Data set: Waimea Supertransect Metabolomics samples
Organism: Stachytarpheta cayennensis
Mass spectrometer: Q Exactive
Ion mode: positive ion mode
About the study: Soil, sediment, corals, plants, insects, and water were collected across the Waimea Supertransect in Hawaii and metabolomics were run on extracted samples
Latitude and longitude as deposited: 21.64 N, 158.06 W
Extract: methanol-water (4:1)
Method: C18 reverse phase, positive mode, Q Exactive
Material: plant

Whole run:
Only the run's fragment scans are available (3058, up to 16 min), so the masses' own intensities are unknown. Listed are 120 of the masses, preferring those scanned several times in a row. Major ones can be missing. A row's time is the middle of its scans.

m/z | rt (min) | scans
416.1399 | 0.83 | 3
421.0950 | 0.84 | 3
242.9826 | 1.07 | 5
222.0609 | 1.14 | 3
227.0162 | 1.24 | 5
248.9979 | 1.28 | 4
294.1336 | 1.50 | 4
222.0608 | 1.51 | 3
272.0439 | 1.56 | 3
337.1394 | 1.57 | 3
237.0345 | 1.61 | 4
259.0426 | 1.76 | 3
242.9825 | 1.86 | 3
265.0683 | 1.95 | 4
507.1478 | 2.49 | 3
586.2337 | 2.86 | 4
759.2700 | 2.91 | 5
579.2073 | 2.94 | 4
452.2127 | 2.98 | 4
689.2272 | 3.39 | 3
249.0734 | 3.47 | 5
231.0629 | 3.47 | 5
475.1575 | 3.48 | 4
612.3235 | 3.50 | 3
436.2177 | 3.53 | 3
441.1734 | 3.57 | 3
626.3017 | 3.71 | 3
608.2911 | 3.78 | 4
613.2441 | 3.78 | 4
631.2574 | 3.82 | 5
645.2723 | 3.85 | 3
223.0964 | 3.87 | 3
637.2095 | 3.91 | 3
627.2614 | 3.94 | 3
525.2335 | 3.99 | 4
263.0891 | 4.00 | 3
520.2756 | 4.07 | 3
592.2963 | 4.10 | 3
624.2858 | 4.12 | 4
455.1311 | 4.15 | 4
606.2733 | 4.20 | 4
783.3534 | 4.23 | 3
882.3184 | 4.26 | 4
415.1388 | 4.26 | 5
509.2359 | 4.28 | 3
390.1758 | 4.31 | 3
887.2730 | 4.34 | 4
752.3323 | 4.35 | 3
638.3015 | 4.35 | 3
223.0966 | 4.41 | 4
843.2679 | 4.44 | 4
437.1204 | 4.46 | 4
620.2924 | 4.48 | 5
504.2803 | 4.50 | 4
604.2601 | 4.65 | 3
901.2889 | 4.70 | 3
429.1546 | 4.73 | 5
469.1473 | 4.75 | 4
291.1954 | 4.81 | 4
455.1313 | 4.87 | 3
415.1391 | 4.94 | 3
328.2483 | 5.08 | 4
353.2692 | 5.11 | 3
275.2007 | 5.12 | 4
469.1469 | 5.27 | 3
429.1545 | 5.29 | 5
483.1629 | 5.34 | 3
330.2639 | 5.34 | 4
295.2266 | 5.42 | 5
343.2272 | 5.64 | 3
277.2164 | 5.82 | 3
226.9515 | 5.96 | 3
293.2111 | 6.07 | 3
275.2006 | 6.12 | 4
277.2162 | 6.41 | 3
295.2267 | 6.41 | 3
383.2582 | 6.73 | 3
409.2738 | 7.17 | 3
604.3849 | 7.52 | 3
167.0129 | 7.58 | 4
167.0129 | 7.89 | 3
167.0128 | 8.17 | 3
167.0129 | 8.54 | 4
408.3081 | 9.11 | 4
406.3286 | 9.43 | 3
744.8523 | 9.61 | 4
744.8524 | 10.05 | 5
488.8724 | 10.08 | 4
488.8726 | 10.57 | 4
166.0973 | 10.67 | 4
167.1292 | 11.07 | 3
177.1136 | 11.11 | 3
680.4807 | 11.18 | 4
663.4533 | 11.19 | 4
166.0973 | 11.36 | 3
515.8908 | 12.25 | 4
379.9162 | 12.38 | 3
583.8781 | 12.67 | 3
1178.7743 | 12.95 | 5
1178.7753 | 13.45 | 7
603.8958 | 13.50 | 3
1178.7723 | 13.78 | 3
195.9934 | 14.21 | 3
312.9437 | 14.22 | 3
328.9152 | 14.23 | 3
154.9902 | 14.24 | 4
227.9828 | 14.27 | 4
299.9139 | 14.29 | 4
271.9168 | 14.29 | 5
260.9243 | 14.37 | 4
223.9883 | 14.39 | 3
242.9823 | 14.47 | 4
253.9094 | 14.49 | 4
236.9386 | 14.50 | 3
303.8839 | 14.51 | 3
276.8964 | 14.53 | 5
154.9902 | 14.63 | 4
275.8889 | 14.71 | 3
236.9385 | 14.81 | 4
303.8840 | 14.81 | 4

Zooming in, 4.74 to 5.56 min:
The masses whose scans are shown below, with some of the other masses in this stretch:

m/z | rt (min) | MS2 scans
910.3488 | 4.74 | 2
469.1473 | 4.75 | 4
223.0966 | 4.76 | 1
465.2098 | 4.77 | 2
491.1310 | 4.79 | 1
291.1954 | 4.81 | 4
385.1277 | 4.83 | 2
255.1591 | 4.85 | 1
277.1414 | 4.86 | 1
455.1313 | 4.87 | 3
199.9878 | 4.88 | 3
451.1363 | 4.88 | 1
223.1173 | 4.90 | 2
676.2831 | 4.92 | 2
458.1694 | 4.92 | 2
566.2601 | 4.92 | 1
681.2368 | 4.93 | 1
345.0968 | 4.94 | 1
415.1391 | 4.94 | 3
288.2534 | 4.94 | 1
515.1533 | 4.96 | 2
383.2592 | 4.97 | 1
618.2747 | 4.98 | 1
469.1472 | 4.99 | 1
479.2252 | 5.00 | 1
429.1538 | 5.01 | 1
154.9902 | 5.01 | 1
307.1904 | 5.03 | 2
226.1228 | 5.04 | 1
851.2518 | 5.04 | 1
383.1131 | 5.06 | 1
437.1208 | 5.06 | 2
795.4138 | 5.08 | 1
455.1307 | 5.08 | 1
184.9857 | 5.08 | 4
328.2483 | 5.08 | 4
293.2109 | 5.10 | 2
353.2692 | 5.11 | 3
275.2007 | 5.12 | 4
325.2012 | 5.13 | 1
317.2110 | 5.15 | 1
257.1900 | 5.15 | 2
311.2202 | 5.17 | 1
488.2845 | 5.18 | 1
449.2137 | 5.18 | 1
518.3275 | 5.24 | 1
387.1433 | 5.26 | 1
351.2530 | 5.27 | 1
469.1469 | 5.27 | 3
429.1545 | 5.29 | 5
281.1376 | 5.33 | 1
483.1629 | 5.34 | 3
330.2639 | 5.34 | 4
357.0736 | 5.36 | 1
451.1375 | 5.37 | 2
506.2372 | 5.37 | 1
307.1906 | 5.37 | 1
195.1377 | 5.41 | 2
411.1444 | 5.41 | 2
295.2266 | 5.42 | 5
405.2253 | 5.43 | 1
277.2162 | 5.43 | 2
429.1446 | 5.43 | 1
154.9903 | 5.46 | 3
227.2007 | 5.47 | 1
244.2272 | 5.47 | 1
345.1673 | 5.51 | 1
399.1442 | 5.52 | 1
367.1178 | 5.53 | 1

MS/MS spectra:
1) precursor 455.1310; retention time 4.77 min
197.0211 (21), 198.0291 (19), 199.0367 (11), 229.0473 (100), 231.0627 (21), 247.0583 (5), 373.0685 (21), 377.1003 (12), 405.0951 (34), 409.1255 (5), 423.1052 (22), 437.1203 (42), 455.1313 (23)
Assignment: Tentative composition C22H24NaO9+. Confidence 0.66.
Peak formulas, by exact mass:
  455.1313: precursor
  437.1203: C22H22NaO8+ (loss of H2O)
  423.1052: C21H20NaO8+ (loss of CH4O)
  409.1255: C21H22NaO7+ (loss of CH2O2)
  377.1003: C20H18NaO6+ (loss of C2H6O3)
  247.0583: C11H12NaO5+
  231.0627: C11H12NaO4+
  229.0473: C11H10NaO4+
  199.0367: C10H8NaO3+
  198.0291: C10H7NaO3+•
  197.0211: C10H6NaO3+

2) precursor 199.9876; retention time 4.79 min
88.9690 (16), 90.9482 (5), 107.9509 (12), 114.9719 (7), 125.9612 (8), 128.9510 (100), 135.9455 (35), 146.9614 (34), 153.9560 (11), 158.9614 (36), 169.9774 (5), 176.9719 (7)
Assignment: Likely inorganic or metal-containing ion. Confidence 0.80.

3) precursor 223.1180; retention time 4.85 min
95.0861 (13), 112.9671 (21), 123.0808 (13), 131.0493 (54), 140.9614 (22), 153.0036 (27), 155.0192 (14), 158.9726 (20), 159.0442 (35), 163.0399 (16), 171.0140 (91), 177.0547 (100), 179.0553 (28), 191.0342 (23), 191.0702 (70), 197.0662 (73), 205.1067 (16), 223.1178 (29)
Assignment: Tentative composition C9H19O6+. This spectrum alone may not be enough to confirm it. Some main peaks are unassigned, so the spectrum may be mixed.

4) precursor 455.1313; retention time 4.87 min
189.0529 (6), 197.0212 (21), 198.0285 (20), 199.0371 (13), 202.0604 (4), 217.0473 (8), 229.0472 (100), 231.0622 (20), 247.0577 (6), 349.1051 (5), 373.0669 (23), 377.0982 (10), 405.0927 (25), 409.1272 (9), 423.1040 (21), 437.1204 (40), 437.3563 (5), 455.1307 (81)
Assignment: Tentative composition C22H24NaO9+. Confidence 0.66.
Peak formulas, by exact mass:
  455.1307: precursor
  437.1204: C22H22NaO8+ (loss of H2O)
  409.1272: C21H22NaO7+ (loss of CH2O2)
  349.1051: C19H18NaO5+
  247.0577: C11H12NaO5+
  229.0472: C11H10NaO4+
  217.0473: C10H10NaO4+
  199.0371: C10H8NaO3+
  198.0285: C10H7NaO3+•
  197.0212: C10H6NaO3+
  189.0529: C9H10NaO3+

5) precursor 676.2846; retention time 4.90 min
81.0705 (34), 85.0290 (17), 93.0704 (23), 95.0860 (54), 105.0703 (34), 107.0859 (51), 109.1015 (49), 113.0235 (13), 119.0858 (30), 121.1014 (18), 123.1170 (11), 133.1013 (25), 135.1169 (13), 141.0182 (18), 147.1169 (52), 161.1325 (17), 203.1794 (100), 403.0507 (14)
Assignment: C30H46NO16+; most likely C30H42O16 as [M+NH4]+. No structure assigned. Confidence 0.83.
Peak formulas, by exact mass:
  403.0507: C15H15O13+
  203.1794: C15H23+
  161.1325: C12H17+
  147.1169: C11H15+
  141.0182: C6H5O4+
  135.1169: C10H15+
  133.1013: C10H13+
  123.1170: C9H15+
  121.1014: C9H13+
  119.0858: C9H11+
  113.0235: C5H5O3+
  109.1015: C8H13+
  107.0859: C8H11+
  105.0703: C8H9+
  95.0860: C7H11+
  93.0704: C7H9+
  85.0290: C4H5O2+
  81.0705: C6H9+

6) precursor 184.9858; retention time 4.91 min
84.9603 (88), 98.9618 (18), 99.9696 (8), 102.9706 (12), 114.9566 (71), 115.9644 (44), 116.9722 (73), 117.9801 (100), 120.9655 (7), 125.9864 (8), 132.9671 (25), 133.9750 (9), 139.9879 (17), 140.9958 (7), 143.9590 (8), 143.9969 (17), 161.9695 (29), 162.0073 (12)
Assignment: Likely inorganic or metal-containing ion. Confidence 0.80.

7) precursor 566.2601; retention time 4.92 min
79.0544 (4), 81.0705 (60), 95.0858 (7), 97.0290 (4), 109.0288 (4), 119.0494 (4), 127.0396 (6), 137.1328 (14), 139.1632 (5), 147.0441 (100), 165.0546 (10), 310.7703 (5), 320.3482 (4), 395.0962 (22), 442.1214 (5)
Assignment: Tentative composition C28H40NO11+. Confidence 0.74.
Peak formulas, by exact mass:
  165.0546: C9H9O3+
  147.0441: C9H7O2+
  137.1328: C10H17+
  127.0396: C6H7O3+
  119.0494: C8H7O+
  109.0288: C6H5O2+
  97.0290: C5H5O2+
  95.0858: C7H11+
  81.0705: C6H9+
  79.0544: C6H7+

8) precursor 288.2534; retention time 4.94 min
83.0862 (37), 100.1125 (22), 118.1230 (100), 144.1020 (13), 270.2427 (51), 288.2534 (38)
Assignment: C16H34NO3+; most likely C16H33NO3 as [M+H]+. No structure assigned. Confidence 1.00. Class: Fatty Acyls.
Peak formulas, by exact mass:
  288.2534: precursor
  270.2427: C16H32NO2+ (loss of H2O)
  144.1020: C7H14NO2+
  118.1230: C6H16NO+
  100.1125: C6H14N+
  83.0862: C6H11+

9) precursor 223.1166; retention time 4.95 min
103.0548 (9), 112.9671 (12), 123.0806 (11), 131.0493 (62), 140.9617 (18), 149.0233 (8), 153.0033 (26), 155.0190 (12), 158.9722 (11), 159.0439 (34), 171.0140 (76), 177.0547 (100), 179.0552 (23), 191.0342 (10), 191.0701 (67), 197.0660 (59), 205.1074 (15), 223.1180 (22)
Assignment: Mass differences fit H2O to 205.1074. Small ions: 123.0806 C8H11O+, 103.0548 C8H7+.

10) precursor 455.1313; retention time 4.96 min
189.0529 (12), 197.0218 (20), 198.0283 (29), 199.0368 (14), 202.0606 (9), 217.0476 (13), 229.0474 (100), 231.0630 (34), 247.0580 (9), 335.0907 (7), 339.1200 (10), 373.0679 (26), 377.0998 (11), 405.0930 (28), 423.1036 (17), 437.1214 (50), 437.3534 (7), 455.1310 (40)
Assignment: Tentative composition C22H24NaO9+. Confidence 0.66.
Peak formulas, by exact mass:
  455.1310: precursor
  437.1214: C22H22NaO8+ (loss of H2O)
  377.0998: C20H18NaO6+ (loss of C2H6O3)
  335.0907: C18H16NaO5+
  247.0580: C11H12NaO5+
  231.0630: C11H12NaO4+
  229.0474: C11H10NaO4+
  217.0476: C10H10NaO4+
  199.0368: C10H8NaO3+
  198.0283: C10H7NaO3+•
  197.0218: C10H6NaO3+
  189.0529: C9H10NaO3+

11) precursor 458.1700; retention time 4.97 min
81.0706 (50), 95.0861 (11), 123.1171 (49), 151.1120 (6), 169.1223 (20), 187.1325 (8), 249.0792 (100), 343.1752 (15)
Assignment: Small ions: 169.1223 C10H17O2+, 151.1120 C10H15O+, 123.1171 C9H15+, 95.0861 C7H11+, 81.0706 C6H9+.

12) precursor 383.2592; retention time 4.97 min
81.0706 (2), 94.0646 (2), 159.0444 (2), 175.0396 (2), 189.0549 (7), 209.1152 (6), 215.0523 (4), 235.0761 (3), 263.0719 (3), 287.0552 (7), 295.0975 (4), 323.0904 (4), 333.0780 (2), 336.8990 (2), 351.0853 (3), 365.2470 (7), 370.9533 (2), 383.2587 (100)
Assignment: Tentative composition C25H35O3+. A better scan would help confirm this.

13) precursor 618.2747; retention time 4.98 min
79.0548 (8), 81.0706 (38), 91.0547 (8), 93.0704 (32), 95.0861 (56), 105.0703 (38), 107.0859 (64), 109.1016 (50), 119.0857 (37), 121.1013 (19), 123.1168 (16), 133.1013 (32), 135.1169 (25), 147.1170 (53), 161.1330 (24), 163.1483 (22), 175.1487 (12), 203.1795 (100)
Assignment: C28H44NO14+; most likely C28H40O14 as [M+NH4]+. No structure assigned. Confidence 0.82.
Peak formulas, by exact mass:
  203.1795: C15H23+
  175.1487: C13H19+
  163.1483: C12H19+
  161.1330: C12H17+
  147.1170: C11H15+
  135.1169: C10H15+
  133.1013: C10H13+
  123.1168: C9H15+
  121.1013: C9H13+
  119.0857: C9H11+
  109.1016: C8H13+
  107.0859: C8H11+
  105.0703: C8H9+
  95.0861: C7H11+
  93.0704: C7H9+
  91.0547: C7H7+
  81.0706: C6H9+
  79.0548: C6H7+

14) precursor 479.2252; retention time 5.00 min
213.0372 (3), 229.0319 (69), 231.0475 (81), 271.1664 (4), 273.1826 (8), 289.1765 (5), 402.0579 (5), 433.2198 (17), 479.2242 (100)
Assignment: C23H36NaO9+; most likely C23H36O9 as [M+Na]+. No structure assigned. Confidence 0.97.
Peak formulas, by exact mass:
  479.2242: precursor
  433.2198: C22H34NaO7+ (loss of CH2O2)
  273.1826: C16H26NaO2+
  231.0475: C7H12NaO7+
  229.0319: C7H10NaO7+
  213.0372: C7H10NaO6+

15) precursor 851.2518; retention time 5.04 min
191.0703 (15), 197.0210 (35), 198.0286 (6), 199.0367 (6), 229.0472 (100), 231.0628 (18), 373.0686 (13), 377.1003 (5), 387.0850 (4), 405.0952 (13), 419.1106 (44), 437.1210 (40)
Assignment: Ion formula C44H44NaO16+; adduct and structure open. Confidence 0.98. Class: Tetralins.
Peak formulas, by exact mass:
  437.1210: C22H22NaO8+
  419.1106: C22H20NaO7+
  405.0952: C21H18NaO7+
  387.0850: C21H16NaO6+
  377.1003: C20H18NaO6+
  373.0686: C20H14NaO6+
  231.0628: C11H12NaO4+
  229.0472: C11H10NaO4+
  199.0367: C10H8NaO3+
  197.0210: C10H6NaO3+
  191.0703: C11H11O3+

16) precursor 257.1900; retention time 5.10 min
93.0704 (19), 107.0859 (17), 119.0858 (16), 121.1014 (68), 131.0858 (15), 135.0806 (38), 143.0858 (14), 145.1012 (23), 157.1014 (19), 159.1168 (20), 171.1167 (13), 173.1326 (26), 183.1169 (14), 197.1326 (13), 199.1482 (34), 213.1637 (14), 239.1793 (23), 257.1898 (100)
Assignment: Ion formula C18H25O+; adduct and structure open. Confidence 1.00. Class: Prenol lipids.
Peak formulas, by exact mass:
  257.1898: precursor
  239.1793: C18H23+ (loss of H2O)
  213.1637: C16H21+ (loss of C2H4O)
  199.1482: C15H19+ (loss of C3H6O)
  197.1326: C15H17+ (loss of C3H8O)
  183.1169: C14H15+ (loss of C4H10O)
  173.1326: C13H17+ (loss of C5H8O)
  171.1167: C13H15+ (loss of C5H10O)
  159.1168: C12H15+ (loss of C6H10O)
  157.1014: C12H13+
  145.1012: C11H13+
  143.0858: C11H11+
  135.0806: C9H11O+
  131.0858: C10H11+
  121.1014: C9H13+
  119.0858: C9H11+
  107.0859: C8H11+
  93.0704: C7H9+

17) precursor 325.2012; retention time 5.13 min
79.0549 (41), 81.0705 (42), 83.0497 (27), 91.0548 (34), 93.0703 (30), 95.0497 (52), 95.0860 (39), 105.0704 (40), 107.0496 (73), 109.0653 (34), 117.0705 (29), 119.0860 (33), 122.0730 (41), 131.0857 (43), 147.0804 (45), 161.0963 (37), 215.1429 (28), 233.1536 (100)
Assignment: Ion formula C18H29O5+; adduct and structure open. Confidence 0.99.
Peak formulas, by exact mass:
  233.1536: C15H21O2+ (loss of C3H8O3)
  215.1429: C15H19O+
  161.0963: C11H13O+
  147.0804: C10H11O+
  131.0857: C10H11+
  122.0730: C8H10O+•
  119.0860: C9H11+
  117.0705: C9H9+
  109.0653: C7H9O+
  107.0496: C7H7O+
  105.0704: C8H9+
  95.0860: C7H11+
  95.0497: C6H7O+
  93.0703: C7H9+
  91.0548: C7H7+
  83.0497: C5H7O+
  81.0705: C6H9+
  79.0549: C6H7+

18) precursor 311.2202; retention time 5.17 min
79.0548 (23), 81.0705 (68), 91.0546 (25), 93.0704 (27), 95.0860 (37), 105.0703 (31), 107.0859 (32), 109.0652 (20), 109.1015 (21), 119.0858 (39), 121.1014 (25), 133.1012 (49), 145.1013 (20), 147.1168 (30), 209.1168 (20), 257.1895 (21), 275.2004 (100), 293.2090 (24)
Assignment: Ion formula C18H31O4+; adduct and structure open. Confidence 1.00. Class: Fatty Acyls.
Peak formulas, by exact mass:
  275.2004: C18H27O2+ (loss of 2 H2O)
  209.1168: C12H17O3+
  147.1168: C11H15+
  145.1013: C11H13+
  133.1012: C10H13+
  121.1014: C9H13+
  119.0858: C9H11+
  109.1015: C8H13+
  109.0652: C7H9O+
  107.0859: C8H11+
  105.0703: C8H9+
  95.0860: C7H11+
  93.0704: C7H9+
  91.0546: C7H7+
  81.0705: C6H9+
  79.0548: C6H7+

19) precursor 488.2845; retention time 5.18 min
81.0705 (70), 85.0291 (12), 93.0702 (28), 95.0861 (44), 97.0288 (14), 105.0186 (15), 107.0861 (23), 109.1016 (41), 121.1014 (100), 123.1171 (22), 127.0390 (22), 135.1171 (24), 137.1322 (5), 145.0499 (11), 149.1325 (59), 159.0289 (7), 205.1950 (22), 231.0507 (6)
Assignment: C24H42NO9+; most likely C24H38O9 as [M+NH4]+. No structure assigned. Confidence 0.99.
Peak formulas, by exact mass:
  231.0507: C9H11O7+
  205.1950: C15H25+
  159.0289: C6H7O5+
  149.1325: C11H17+
  145.0499: C6H9O4+
  137.1322: C10H17+
  135.1171: C10H15+
  127.0390: C6H7O3+
  123.1171: C9H15+
  121.1014: C9H13+
  109.1016: C8H13+
  107.0861: C8H11+
  105.0186: C3H5O4+
  97.0288: C5H5O2+
  95.0861: C7H11+
  93.0702: C7H9+
  85.0291: C4H5O2+
  81.0705: C6H9+
Ranked candidates for C24H38O9 [M+NH4]+:
  CC(C)=CCCC(C)=CCCC(C)=CCOC1OC(COC(=O)CC(=O)O)C(O)C(O)C1O (in silico): 0.11
  C=CC(C)(CCC=C(C)CCC=C(C)C)OC1OC(COC(=O)CC(=O)O)C(O)C(O)C1O (in silico): 0.04
  not listed: 0.85

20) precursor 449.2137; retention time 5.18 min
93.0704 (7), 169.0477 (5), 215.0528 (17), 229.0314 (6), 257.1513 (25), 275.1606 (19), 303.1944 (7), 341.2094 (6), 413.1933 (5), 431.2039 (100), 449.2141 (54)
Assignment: C22H34NaO8+; most likely C22H34O8 as [M+Na]+. No structure assigned. Confidence 0.90.
Peak formulas, by exact mass:
  449.2141: precursor
  431.2039: C22H32NaO7+ (loss of H2O)
  341.2094: C20H30NaO3+
  303.1944: C17H28NaO3+
  257.1513: C15H22NaO2+
  215.0528: C7H12NaO6+
  169.0477: C6H10NaO4+
  93.0704: C7H9+

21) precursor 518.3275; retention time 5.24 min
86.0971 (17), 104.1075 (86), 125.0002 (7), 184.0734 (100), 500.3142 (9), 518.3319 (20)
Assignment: Small ions: 104.1075 C5H14NO+, 86.0971 C5H12N+. Commonly read as 104.1075 (choline), though other structures fit.

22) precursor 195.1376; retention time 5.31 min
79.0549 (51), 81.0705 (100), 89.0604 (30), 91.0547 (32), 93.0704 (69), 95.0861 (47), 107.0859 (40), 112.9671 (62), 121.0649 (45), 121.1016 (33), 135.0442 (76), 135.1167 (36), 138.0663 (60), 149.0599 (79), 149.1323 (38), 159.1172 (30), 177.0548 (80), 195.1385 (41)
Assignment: Ion formula C12H19O2+; adduct and structure open. Confidence 0.98.
Peak formulas, by exact mass:
  195.1385: precursor
  159.1172: C12H15+ (loss of 2 H2O)
  149.1323: C11H17+ (loss of CH2O2)
  135.1167: C10H15+ (loss of C2H4O2)
  121.1016: C9H13+ (loss of C3H6O2)
  121.0649: C8H9O+ (loss of C4H10O)
  107.0859: C8H11+ (loss of C4H8O2)
  95.0861: C7H11+
  93.0704: C7H9+
  91.0547: C7H7+
  81.0705: C6H9+
  79.0549: C6H7+

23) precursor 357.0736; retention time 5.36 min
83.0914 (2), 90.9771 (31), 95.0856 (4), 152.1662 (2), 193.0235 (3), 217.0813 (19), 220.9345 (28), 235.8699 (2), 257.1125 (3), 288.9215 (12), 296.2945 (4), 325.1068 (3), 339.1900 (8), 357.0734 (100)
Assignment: Tentative composition C20H14NaO5+. Another ion of the same compound would help confirm this.

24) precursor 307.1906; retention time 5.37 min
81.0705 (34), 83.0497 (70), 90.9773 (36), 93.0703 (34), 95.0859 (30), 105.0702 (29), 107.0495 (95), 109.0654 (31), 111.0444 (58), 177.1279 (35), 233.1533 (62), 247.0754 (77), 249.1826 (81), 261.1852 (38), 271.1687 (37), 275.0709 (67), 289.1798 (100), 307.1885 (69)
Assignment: Mass differences fit H2O to 289.1798, CH2O2 to 261.1852. Small ions: 111.0444 C6H7O2+, 109.0654 C7H9O+, 107.0495 C7H7O+, 105.0702 C8H9+, 95.0859 C7H11+, 93.0703 C7H9+, 83.0497 C5H7O+, 81.0705 C6H9+.

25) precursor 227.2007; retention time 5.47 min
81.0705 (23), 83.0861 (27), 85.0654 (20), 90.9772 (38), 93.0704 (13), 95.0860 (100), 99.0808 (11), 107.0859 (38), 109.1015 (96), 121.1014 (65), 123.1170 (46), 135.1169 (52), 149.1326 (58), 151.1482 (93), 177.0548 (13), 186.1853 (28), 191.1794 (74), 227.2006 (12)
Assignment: Ion formula C14H27O2+; adduct and structure open. Confidence 1.00.
Peak formulas, by exact mass:
  227.2006: precursor
  191.1794: C14H23+ (loss of 2 H2O)
  151.1482: C11H19+ (loss of C3H8O2)
  149.1326: C11H17+
  123.1170: C9H15+
  121.1014: C9H13+
  109.1015: C8H13+
  107.0859: C8H11+
  99.0808: C6H11O+
  95.0860: C7H11+
  93.0704: C7H9+
  85.0654: C5H9O+
  83.0861: C6H11+
  81.0705: C6H9+

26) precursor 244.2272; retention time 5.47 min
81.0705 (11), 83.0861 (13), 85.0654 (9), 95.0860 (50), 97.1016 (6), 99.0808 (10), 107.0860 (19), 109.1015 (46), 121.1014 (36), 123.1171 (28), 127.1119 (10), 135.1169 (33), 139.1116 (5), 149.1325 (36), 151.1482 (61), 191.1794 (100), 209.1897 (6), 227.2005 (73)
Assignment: Ion formula C14H30NO2+; adduct and structure open. Confidence 1.00.
Peak formulas, by exact mass:
  227.2005: C14H27O2+ (loss of NH3)
  209.1897: C14H25O+ (loss of H2O + NH3)
  191.1794: C14H23+ (loss of 2 H2O + NH3)
  151.1482: C11H19+
  149.1325: C11H17+
  127.1119: C8H15O+
  123.1171: C9H15+
  121.1014: C9H13+
  109.1015: C8H13+
  107.0860: C8H11+
  99.0808: C6H11O+
  97.1016: C7H13+
  95.0860: C7H11+
  85.0654: C5H9O+
  83.0861: C6H11+
  81.0705: C6H9+

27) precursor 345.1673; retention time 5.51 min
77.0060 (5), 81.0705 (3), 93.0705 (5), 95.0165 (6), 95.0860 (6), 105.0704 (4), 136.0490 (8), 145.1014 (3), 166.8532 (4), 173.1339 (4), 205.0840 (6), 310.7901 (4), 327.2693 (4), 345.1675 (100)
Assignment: C18H26NaO5+; most likely C18H26O5 as [M+Na]+. No structure assigned. Confidence 0.76.
Peak formulas, by exact mass:
  345.1675: precursor
  205.0840: C10H14NaO3+
  145.1014: C11H13+
  105.0704: C8H9+
  95.0860: C7H11+
  93.0705: C7H9+
  81.0705: C6H9+

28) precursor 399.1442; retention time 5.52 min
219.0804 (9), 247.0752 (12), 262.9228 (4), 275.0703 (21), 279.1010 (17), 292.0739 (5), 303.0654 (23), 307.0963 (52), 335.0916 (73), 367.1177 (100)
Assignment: C22H23O7+; most likely C22H22O7 as [M+H]+. No structure assigned. Confidence 0.89.
Peak formulas, by exact mass:
  367.1177: C21H19O6+ (loss of CH4O)
  335.0916: C20H15O5+
  307.0963: C19H15O4+ (loss of C3H8O3)
  303.0654: C19H11O4+
  247.0752: C17H11O2+
  219.0804: C16H11O+

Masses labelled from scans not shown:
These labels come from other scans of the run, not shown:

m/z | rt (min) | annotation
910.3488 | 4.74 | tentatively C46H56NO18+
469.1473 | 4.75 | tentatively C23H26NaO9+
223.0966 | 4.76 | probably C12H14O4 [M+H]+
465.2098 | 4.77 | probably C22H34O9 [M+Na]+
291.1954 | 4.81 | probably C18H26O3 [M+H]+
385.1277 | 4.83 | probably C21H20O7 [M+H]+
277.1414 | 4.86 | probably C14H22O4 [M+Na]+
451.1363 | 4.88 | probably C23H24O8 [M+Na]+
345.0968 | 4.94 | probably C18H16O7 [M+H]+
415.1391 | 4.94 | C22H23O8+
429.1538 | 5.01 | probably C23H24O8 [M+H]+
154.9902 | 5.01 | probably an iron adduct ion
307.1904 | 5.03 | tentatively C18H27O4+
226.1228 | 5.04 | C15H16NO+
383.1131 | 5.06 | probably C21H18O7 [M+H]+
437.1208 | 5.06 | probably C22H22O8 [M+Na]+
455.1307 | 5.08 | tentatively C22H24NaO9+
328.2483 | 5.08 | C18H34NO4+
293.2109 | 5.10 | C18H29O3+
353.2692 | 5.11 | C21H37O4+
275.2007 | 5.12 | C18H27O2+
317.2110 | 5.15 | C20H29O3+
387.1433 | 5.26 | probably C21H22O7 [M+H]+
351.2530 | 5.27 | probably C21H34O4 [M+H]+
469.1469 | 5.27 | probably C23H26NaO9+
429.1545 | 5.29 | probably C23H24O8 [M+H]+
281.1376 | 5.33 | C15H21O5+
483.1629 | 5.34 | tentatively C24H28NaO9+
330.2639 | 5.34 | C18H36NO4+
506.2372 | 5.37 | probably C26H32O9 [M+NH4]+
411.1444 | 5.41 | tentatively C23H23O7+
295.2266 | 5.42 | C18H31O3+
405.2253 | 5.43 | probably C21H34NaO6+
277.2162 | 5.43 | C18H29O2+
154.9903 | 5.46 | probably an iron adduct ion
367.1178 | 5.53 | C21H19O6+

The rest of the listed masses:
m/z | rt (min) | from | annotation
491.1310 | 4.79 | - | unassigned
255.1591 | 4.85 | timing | probably [M+H]+ of the molecule that gives 277.1414 (C14H22O4)
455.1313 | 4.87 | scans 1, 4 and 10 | tentatively C22H24NaO9+
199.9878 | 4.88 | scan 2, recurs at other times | probably an inorganic or metal-containing ion (perhaps background, or a peak's tail)
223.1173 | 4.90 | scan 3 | tentatively C9H19O6+ (the spectrum may be mixed)
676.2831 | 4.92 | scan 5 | probably C30H42O16 [M+NH4]+
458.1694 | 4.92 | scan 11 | unassigned
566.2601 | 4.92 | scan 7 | tentatively C28H40NO11+
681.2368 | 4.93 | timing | probably [M+Na]+ of the molecule that gives 676.2831 (C30H42O16)
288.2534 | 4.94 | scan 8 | probably C16H33NO3 [M+H]+
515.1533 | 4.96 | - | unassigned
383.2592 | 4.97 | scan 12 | tentatively C25H35O3+
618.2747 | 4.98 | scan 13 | probably C28H40O14 [M+NH4]+
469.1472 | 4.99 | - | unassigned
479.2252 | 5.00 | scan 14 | probably C23H36O9 [M+Na]+
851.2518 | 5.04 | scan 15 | C44H44NaO16+
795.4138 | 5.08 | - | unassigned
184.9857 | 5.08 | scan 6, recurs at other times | probably an inorganic or metal-containing ion (perhaps background, or a peak's tail)
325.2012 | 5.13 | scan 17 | C18H29O5+
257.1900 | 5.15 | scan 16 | C18H25O+
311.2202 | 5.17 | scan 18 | C18H31O4+
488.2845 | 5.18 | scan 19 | probably C24H38O9 [M+NH4]+
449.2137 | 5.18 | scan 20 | probably C22H34O8 [M+Na]+
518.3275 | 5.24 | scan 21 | unassigned
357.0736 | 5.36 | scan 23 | tentatively C20H14NaO5+
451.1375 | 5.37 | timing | probably [M+Na]+ of the molecule that gives 429.1545 (C23H24O8)
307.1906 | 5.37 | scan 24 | unassigned
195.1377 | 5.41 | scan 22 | C12H19O2+
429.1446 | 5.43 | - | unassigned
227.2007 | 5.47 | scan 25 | C14H27O2+
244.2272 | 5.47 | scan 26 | C14H30NO2+
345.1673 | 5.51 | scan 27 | probably C18H26O5 [M+Na]+
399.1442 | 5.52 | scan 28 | probably C22H22O7 [M+H]+

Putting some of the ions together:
- At 4.86 min, 2 masses probably come from one molecule, C14H22O4: 277.1414 [M+Na]+ and 255.1591 [M+H]+.
- At 4.92 min, 2 masses probably come from one molecule, C30H42O16: 676.2831 [M+NH4]+ and 681.2368 [M+Na]+.
- At 5.29 min, 2 masses probably come from one molecule, C23H24O8: 429.1545 [M+H]+ and 451.1375 [M+Na]+.